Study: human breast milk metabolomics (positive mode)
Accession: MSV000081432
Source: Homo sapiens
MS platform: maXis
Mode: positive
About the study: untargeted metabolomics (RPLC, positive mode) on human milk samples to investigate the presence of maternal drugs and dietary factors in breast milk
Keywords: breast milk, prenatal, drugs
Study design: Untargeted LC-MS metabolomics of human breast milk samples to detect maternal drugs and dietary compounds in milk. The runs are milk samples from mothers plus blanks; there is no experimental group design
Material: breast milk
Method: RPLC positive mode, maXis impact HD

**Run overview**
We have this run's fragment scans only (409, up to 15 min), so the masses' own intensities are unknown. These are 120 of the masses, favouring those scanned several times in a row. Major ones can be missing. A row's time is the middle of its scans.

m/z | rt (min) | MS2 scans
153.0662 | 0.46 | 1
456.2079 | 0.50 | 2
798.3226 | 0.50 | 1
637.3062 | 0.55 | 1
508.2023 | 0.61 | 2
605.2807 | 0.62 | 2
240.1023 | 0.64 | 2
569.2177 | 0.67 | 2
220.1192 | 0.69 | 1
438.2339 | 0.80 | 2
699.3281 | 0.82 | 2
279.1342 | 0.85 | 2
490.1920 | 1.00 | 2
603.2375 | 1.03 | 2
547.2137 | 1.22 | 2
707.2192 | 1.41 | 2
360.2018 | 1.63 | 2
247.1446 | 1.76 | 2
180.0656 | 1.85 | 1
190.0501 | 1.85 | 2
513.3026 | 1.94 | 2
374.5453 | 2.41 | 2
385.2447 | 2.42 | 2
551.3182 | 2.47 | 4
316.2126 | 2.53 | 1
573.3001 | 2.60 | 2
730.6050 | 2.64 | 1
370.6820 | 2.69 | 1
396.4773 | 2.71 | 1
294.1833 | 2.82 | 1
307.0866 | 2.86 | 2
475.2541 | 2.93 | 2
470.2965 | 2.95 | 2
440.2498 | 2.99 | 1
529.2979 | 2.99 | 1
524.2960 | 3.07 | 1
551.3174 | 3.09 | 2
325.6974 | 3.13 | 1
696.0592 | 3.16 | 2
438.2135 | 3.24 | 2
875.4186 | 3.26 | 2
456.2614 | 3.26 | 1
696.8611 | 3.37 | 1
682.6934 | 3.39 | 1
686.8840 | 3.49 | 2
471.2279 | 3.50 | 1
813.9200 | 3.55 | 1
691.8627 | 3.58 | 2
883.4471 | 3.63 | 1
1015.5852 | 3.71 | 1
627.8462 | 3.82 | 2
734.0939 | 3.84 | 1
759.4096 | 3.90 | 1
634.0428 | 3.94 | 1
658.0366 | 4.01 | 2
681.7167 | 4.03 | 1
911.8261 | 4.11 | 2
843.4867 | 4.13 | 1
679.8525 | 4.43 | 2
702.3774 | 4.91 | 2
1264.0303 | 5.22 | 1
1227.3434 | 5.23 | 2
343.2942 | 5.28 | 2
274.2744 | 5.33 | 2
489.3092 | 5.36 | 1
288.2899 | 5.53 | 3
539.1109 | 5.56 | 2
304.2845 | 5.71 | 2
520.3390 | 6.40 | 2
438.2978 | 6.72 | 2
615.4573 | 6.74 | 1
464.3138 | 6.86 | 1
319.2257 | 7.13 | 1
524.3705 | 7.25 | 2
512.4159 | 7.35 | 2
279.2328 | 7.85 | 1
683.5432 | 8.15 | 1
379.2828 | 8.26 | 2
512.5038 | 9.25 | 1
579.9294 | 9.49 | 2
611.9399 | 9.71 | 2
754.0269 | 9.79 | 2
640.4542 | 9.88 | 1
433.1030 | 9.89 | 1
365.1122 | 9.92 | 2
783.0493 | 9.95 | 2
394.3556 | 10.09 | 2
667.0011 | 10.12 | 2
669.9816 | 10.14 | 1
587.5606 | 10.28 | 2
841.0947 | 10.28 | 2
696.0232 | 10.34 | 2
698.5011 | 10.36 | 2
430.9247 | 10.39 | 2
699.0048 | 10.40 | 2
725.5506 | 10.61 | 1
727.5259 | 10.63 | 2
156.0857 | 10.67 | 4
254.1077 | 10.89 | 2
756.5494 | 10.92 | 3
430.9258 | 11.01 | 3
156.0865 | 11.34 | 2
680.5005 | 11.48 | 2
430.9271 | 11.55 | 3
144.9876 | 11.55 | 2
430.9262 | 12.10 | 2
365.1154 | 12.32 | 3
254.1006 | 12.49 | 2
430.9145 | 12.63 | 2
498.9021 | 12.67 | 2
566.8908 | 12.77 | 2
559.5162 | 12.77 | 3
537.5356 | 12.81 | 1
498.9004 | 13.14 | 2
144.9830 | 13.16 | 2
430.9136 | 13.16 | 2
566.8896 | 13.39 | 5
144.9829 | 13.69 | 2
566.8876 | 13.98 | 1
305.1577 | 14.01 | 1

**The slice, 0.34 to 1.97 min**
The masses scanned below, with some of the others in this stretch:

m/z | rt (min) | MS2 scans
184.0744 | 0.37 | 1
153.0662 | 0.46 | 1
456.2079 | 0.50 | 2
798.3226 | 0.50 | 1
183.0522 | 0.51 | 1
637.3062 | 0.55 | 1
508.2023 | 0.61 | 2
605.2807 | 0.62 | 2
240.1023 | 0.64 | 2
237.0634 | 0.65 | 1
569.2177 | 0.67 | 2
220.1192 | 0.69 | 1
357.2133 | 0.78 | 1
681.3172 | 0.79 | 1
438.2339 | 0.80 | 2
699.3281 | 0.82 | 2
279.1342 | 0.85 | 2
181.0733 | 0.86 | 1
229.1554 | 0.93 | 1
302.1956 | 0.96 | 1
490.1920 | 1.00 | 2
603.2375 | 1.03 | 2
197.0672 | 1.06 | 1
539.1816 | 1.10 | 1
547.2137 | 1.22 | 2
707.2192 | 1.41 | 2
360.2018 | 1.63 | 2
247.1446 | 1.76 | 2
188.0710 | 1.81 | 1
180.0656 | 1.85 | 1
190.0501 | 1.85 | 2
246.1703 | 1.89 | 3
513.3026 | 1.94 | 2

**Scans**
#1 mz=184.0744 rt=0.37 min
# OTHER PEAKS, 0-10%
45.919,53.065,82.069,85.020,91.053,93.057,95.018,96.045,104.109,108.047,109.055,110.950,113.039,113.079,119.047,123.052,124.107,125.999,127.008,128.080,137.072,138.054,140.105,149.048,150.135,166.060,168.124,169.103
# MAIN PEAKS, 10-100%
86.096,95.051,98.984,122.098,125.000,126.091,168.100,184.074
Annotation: Composition C5H15NO4P+; not identified further.
Peaks:
- 86.096 C5H12N+ (loss of H3PO4)
- 96.045 C5H6NO+
- 98.984 H4O4P+ (loss of C5H11N)
- 104.109 C5H14NO+ (loss of HPO3)
- 125.000 C2H6O4P+ (loss of C3H9N)
- 184.074 C5H15NO4P+ precursor

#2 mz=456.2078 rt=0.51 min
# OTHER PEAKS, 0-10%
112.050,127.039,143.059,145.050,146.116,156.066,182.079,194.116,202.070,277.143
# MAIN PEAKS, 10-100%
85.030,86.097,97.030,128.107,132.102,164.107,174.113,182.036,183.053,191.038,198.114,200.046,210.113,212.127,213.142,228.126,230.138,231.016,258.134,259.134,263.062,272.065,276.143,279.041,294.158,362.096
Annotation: Likely formula C18H33NO12 ([M+H]+, ion C18H34NO12+).
Peaks:
- 85.030 C4H5O2+
- 86.097 C5H12N+
- 97.030 C5H5O2+
- 127.039 C6H7O3+
- 128.107 C7H14NO+
- 132.102 C6H14NO2+
- 145.050 C6H9O4+
- 146.116 C7H16NO2+
- 156.066 C7H10NO3+
- 164.107 C10H14NO+
- 174.113 C8H16NO3+
- 198.114 C10H16NO3+
- 202.070 C8H12NO5+
- 210.113 C11H16NO3+
- 212.127 C11H18NO3+
- 228.126 C11H18NO4+
- 230.138 C11H20NO4+
- 231.016 C8H7O8+
- 258.134 C12H20NO5+
- 259.134 C16H19O3+
- 263.062 C6H15O11+
- 276.143 C12H22NO6+
- 277.143 C16H21O4+
- 294.158 C12H24NO7+

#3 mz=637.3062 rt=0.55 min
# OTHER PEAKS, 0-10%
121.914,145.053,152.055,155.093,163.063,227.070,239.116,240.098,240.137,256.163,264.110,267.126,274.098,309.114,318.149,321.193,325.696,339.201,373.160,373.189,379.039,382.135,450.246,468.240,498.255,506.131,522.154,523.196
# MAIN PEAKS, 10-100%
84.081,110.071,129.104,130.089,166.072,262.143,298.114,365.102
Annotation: Fragments with one fitting formula: 84.081 C5H10N+. No confident formula. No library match.

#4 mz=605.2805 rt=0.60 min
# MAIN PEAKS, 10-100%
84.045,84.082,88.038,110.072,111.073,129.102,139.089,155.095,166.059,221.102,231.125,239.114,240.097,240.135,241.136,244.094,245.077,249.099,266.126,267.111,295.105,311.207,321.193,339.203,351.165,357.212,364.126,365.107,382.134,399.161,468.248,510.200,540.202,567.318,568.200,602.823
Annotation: Fragments with one fitting formula: 88.038 C3H6NO2+, 84.082 C5H10N+, 84.045 C4H6NO+. No confident formula. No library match.

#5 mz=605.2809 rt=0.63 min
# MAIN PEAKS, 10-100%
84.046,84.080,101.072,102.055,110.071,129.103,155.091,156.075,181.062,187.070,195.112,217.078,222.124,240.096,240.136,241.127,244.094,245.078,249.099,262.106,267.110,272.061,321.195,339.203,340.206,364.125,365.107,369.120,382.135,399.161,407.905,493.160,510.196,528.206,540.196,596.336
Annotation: Fragments with one fitting formula: 102.055 C4H8NO2+, 101.072 C4H9N2O+, 84.080 C5H10N+, 84.046 C4H6NO+. No confident formula. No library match.

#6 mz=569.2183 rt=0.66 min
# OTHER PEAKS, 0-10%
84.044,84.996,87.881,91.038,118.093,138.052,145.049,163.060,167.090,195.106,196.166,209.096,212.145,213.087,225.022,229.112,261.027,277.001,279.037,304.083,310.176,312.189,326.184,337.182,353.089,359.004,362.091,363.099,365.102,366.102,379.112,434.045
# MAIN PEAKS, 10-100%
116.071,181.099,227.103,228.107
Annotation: Fragments with one fitting formula: 116.071 C5H10NO2+. Ranked ion formulas (unconfirmed): C32H35ClN2NaO4+ 0.16. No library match.

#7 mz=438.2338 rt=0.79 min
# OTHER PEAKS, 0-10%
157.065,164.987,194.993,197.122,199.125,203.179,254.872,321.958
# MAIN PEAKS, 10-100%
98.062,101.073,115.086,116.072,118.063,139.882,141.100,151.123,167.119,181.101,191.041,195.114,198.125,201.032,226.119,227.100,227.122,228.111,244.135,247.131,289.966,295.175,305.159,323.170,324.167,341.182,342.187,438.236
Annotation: Fragments with one fitting formula: 116.072 C5H10NO2+, 115.086 C5H11N2O+. No confident formula. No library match.

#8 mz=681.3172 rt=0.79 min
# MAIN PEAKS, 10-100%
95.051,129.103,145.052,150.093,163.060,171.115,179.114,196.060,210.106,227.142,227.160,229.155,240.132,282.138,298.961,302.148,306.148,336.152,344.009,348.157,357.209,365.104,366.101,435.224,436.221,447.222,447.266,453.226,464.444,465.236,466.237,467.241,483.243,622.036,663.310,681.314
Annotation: Losses from the precursor: H2O to 663.310, C12H20O10 to 357.209. Fragments with one fitting formula: 95.051 C6H7O+. Ranked ion formulas (unconfirmed): C40H45N2O8+ 0.12. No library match.

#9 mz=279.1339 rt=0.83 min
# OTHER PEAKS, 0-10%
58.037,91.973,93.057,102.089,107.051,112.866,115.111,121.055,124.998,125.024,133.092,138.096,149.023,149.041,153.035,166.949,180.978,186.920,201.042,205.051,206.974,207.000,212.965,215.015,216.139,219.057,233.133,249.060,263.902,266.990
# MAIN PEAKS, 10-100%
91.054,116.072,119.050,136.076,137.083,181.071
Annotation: Likely formula C14H18N2O4 ([M+H]+, ion C14H19N2O4+). Class: Carboxylic acids and derivatives.
Peaks:
- 91.054 C7H7+
- 107.051 C7H7O+
- 115.111 C7H15O+
- 116.072 C5H10NO2+
- 119.050 C8H7O+
- 124.998 C4HN2O3+
- 125.024 C6H5O3+
- 136.076 C8H10NO+
- 137.083 C5H13O4+
- 149.023 C8H5O3+
- 205.051 C11H9O4+ (loss of C3H10N2)

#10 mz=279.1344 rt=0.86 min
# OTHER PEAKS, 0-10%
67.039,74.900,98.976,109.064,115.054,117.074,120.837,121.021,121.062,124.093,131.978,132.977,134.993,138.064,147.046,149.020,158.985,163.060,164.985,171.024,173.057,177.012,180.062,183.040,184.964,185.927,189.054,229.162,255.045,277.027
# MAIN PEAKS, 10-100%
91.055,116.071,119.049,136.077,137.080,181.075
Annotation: Tentatively tyrosyl-proline, NC(Cc1ccc(O)cc1)C(=O)N1CCCC1C(=O)O or a related isomer (C14H18N2O4, [M+H]+). Class: Carboxylic acids and derivatives.
Peaks:
- 91.055 C7H7+
- 109.064 C7H9O+
- 116.071 C5H10NO2+
- 119.049 C8H7O+
- 121.062 C3H9N2O3+
- 136.077 C8H10NO+
- 147.046 C9H7O2+
- 173.057 C6H9N2O4+
- 183.040 C7H7N2O4+ (loss of C7H12)

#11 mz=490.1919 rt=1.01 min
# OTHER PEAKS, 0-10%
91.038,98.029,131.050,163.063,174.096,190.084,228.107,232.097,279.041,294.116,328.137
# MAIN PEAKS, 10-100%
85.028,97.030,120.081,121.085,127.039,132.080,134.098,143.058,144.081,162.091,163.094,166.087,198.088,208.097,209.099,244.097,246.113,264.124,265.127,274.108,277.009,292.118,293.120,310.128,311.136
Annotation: Likely formula C21H31NO12 ([M+H]+, ion C21H32NO12+). Class: Carboxylic acids and derivatives.
Candidates for C21H31NO12 [M+H]+, with the chance of each:
- O=C(O)C(Cc1ccccc1)NCC1(O)OCC(O)C(OC2OC(CO)C(O)C(O)C2O)C1O (0.09)
- O=C(O)C(Cc1ccccc1)NC1OC(CO)C(OC2OC(CO)C(O)C(O)C2O)C(O)C1O (0.03)
- other (0.88)
Peaks:
- 85.028 C4H5O2+
- 91.038 C3H7O3+
- 97.030 C5H5O2+
- 120.081 C8H10N+
- 127.039 C6H7O3+
- 131.050 C9H7O+
- 132.080 C9H10N+
- 144.081 C10H10N+
- 162.091 C10H12NO+
- 166.087 C9H12NO2+
- 208.097 C11H14NO3+
- 228.107 C7H18NO7+
- 232.097 C13H14NO3+
- 244.097 C14H14NO3+
- 246.113 C14H16NO3+
- 264.124 C14H18NO4+
- 292.118 C15H18NO5+
- 294.116 C18H16NO3+
- 310.128 C15H20NO6+
- 311.136 C12H23O9+

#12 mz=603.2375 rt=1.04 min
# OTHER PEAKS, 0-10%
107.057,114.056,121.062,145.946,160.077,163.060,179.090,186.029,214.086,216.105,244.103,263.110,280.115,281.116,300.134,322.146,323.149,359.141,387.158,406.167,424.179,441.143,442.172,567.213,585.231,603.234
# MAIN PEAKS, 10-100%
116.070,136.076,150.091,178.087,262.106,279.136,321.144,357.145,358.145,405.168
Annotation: Fragments with one fitting formula: 116.070 C5H10NO2+, 114.056 C5H8NO2+. No confident formula. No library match.

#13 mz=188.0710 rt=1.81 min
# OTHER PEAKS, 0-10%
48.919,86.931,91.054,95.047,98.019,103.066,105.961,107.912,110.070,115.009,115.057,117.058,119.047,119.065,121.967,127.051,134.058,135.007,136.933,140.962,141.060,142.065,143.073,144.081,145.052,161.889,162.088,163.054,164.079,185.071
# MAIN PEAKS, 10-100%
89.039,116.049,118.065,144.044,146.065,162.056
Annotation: Composition C11H10NO2+; not identified further.
Peaks:
- 89.039 C7H5+ (loss of C4H5NO2)
- 116.049 C8H6N+ (loss of C3H4O2)
- 118.065 C8H8N+ (loss of C3H2O2)
- 142.065 C10H8N+ (loss of CH2O2)
- 144.044 C9H6NO+ (loss of C2H4O)
- 162.056 C9H8NO2+ (loss of C2H2)

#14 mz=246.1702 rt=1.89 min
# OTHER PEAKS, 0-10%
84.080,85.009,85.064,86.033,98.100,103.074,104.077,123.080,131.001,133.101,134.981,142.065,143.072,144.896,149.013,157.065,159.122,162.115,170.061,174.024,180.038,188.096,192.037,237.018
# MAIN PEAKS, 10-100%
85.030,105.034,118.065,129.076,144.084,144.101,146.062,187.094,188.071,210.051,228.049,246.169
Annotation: Composition C12H24NO4+; not identified further.
Peaks:
- 84.080 C5H10N+
- 85.030 C4H5O2+
- 85.064 C5H9O+
- 105.034 C7H5O+
- 118.065 C8H8N+
- 123.080 C8H11O+
- 133.101 C10H13+
- 143.072 C7H11O3+
- 144.101 C7H14NO2+
- 246.169 C12H24NO4+ precursor

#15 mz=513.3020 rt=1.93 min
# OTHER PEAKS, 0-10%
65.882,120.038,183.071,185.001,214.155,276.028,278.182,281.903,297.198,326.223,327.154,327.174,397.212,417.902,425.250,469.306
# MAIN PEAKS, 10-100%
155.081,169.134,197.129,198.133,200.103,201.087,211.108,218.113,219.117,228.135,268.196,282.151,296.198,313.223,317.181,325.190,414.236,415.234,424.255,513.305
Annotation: Likely formula C23H40N6O7 ([M+H]+, ion C23H41N6O7+). Class: Polypeptides.
Candidates for C23H40N6O7 [M+H]+, with the chance of each:
- CC(NC(=O)C(CCC(N)=O)NC(=O)C(NC(=O)C1CCCN1C(=O)C(N)C(C)C)C(C)C)C(=O)O (in silico) (0.21)
- other (0.79)
Peaks:
- 169.134 C9H17N2O+
- 197.129 C10H17N2O2+
- 200.103 C8H14N3O3+
- 211.108 C10H15N2O3+
- 214.155 C10H20N3O2+
- 218.113 C8H16N3O4+
- 228.135 C10H18N3O3+
- 268.196 C9H26N5O4+
- 278.182 C10H24N5O4+
- 282.151 C18H20NO2+
- 296.198 C15H26N3O3+
- 313.223 C15H29N4O3+
- 326.223 C20H28N3O+
- 327.154 C15H23N2O6+
- 414.236 C18H32N5O6+ (loss of C5H9NO)
- 424.255 C20H34N5O5+ (loss of C3H7NO2)
- 425.250 C19H33N6O5+ (loss of C4H8O2)
- 513.305 C23H41N6O7+ precursor

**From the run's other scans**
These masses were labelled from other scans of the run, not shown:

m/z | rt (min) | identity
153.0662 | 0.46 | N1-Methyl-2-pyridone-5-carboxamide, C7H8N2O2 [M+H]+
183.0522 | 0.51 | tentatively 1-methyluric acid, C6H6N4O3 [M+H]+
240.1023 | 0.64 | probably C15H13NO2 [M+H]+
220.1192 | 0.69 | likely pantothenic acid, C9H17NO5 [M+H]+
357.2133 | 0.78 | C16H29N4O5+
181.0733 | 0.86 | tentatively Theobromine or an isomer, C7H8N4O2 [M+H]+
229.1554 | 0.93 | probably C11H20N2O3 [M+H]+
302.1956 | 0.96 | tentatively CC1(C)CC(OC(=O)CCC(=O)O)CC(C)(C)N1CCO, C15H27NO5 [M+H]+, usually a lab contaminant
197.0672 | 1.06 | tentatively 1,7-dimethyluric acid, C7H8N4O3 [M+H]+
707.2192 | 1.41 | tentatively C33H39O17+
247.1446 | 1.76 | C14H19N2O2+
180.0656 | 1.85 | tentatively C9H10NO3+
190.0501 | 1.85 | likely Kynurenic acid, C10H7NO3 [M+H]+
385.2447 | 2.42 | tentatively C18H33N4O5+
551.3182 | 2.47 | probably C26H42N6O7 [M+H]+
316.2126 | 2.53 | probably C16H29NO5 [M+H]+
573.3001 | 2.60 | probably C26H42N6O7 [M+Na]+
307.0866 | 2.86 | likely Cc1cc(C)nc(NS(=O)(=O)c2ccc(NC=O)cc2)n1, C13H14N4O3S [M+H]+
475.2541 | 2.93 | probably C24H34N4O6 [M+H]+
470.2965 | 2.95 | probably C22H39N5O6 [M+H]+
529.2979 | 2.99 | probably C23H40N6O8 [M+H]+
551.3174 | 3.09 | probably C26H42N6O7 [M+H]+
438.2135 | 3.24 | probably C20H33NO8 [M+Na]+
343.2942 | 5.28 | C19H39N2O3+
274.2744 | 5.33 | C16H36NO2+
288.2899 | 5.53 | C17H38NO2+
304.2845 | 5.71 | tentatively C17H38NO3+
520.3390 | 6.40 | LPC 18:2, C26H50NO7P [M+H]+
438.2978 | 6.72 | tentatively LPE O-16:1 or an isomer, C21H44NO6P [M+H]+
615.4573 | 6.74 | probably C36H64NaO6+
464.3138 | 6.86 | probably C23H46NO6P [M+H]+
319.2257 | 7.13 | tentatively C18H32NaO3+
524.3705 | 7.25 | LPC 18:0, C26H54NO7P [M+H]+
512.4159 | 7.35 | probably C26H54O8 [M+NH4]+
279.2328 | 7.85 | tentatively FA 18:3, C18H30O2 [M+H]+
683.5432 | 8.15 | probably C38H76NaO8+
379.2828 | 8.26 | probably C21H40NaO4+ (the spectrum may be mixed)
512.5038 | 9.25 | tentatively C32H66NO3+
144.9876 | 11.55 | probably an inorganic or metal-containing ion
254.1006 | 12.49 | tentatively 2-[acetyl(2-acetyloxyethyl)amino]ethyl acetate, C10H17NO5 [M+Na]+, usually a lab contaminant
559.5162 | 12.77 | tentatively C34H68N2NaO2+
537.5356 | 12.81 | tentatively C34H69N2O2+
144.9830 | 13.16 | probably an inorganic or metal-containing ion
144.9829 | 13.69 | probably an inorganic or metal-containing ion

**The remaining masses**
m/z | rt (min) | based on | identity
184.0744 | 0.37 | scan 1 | C5H15NO4P+
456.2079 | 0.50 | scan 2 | probably C18H33NO12 [M+H]+
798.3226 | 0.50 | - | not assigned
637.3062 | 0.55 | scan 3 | not assigned
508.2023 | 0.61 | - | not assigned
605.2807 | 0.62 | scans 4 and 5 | not assigned
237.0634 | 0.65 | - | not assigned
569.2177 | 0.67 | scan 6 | not assigned
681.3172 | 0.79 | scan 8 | not assigned
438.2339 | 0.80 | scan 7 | not assigned
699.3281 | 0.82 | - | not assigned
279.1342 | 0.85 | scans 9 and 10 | tentatively tyrosyl-proline or an isomer, C14H18N2O4 [M+H]+
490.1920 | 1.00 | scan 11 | probably C21H31NO12 [M+H]+
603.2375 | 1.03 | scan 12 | not assigned
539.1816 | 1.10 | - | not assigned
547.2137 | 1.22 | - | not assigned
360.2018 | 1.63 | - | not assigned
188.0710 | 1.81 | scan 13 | C11H10NO2+
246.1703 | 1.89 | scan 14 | C12H24NO4+
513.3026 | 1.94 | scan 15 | probably C23H40N6O7 [M+H]+
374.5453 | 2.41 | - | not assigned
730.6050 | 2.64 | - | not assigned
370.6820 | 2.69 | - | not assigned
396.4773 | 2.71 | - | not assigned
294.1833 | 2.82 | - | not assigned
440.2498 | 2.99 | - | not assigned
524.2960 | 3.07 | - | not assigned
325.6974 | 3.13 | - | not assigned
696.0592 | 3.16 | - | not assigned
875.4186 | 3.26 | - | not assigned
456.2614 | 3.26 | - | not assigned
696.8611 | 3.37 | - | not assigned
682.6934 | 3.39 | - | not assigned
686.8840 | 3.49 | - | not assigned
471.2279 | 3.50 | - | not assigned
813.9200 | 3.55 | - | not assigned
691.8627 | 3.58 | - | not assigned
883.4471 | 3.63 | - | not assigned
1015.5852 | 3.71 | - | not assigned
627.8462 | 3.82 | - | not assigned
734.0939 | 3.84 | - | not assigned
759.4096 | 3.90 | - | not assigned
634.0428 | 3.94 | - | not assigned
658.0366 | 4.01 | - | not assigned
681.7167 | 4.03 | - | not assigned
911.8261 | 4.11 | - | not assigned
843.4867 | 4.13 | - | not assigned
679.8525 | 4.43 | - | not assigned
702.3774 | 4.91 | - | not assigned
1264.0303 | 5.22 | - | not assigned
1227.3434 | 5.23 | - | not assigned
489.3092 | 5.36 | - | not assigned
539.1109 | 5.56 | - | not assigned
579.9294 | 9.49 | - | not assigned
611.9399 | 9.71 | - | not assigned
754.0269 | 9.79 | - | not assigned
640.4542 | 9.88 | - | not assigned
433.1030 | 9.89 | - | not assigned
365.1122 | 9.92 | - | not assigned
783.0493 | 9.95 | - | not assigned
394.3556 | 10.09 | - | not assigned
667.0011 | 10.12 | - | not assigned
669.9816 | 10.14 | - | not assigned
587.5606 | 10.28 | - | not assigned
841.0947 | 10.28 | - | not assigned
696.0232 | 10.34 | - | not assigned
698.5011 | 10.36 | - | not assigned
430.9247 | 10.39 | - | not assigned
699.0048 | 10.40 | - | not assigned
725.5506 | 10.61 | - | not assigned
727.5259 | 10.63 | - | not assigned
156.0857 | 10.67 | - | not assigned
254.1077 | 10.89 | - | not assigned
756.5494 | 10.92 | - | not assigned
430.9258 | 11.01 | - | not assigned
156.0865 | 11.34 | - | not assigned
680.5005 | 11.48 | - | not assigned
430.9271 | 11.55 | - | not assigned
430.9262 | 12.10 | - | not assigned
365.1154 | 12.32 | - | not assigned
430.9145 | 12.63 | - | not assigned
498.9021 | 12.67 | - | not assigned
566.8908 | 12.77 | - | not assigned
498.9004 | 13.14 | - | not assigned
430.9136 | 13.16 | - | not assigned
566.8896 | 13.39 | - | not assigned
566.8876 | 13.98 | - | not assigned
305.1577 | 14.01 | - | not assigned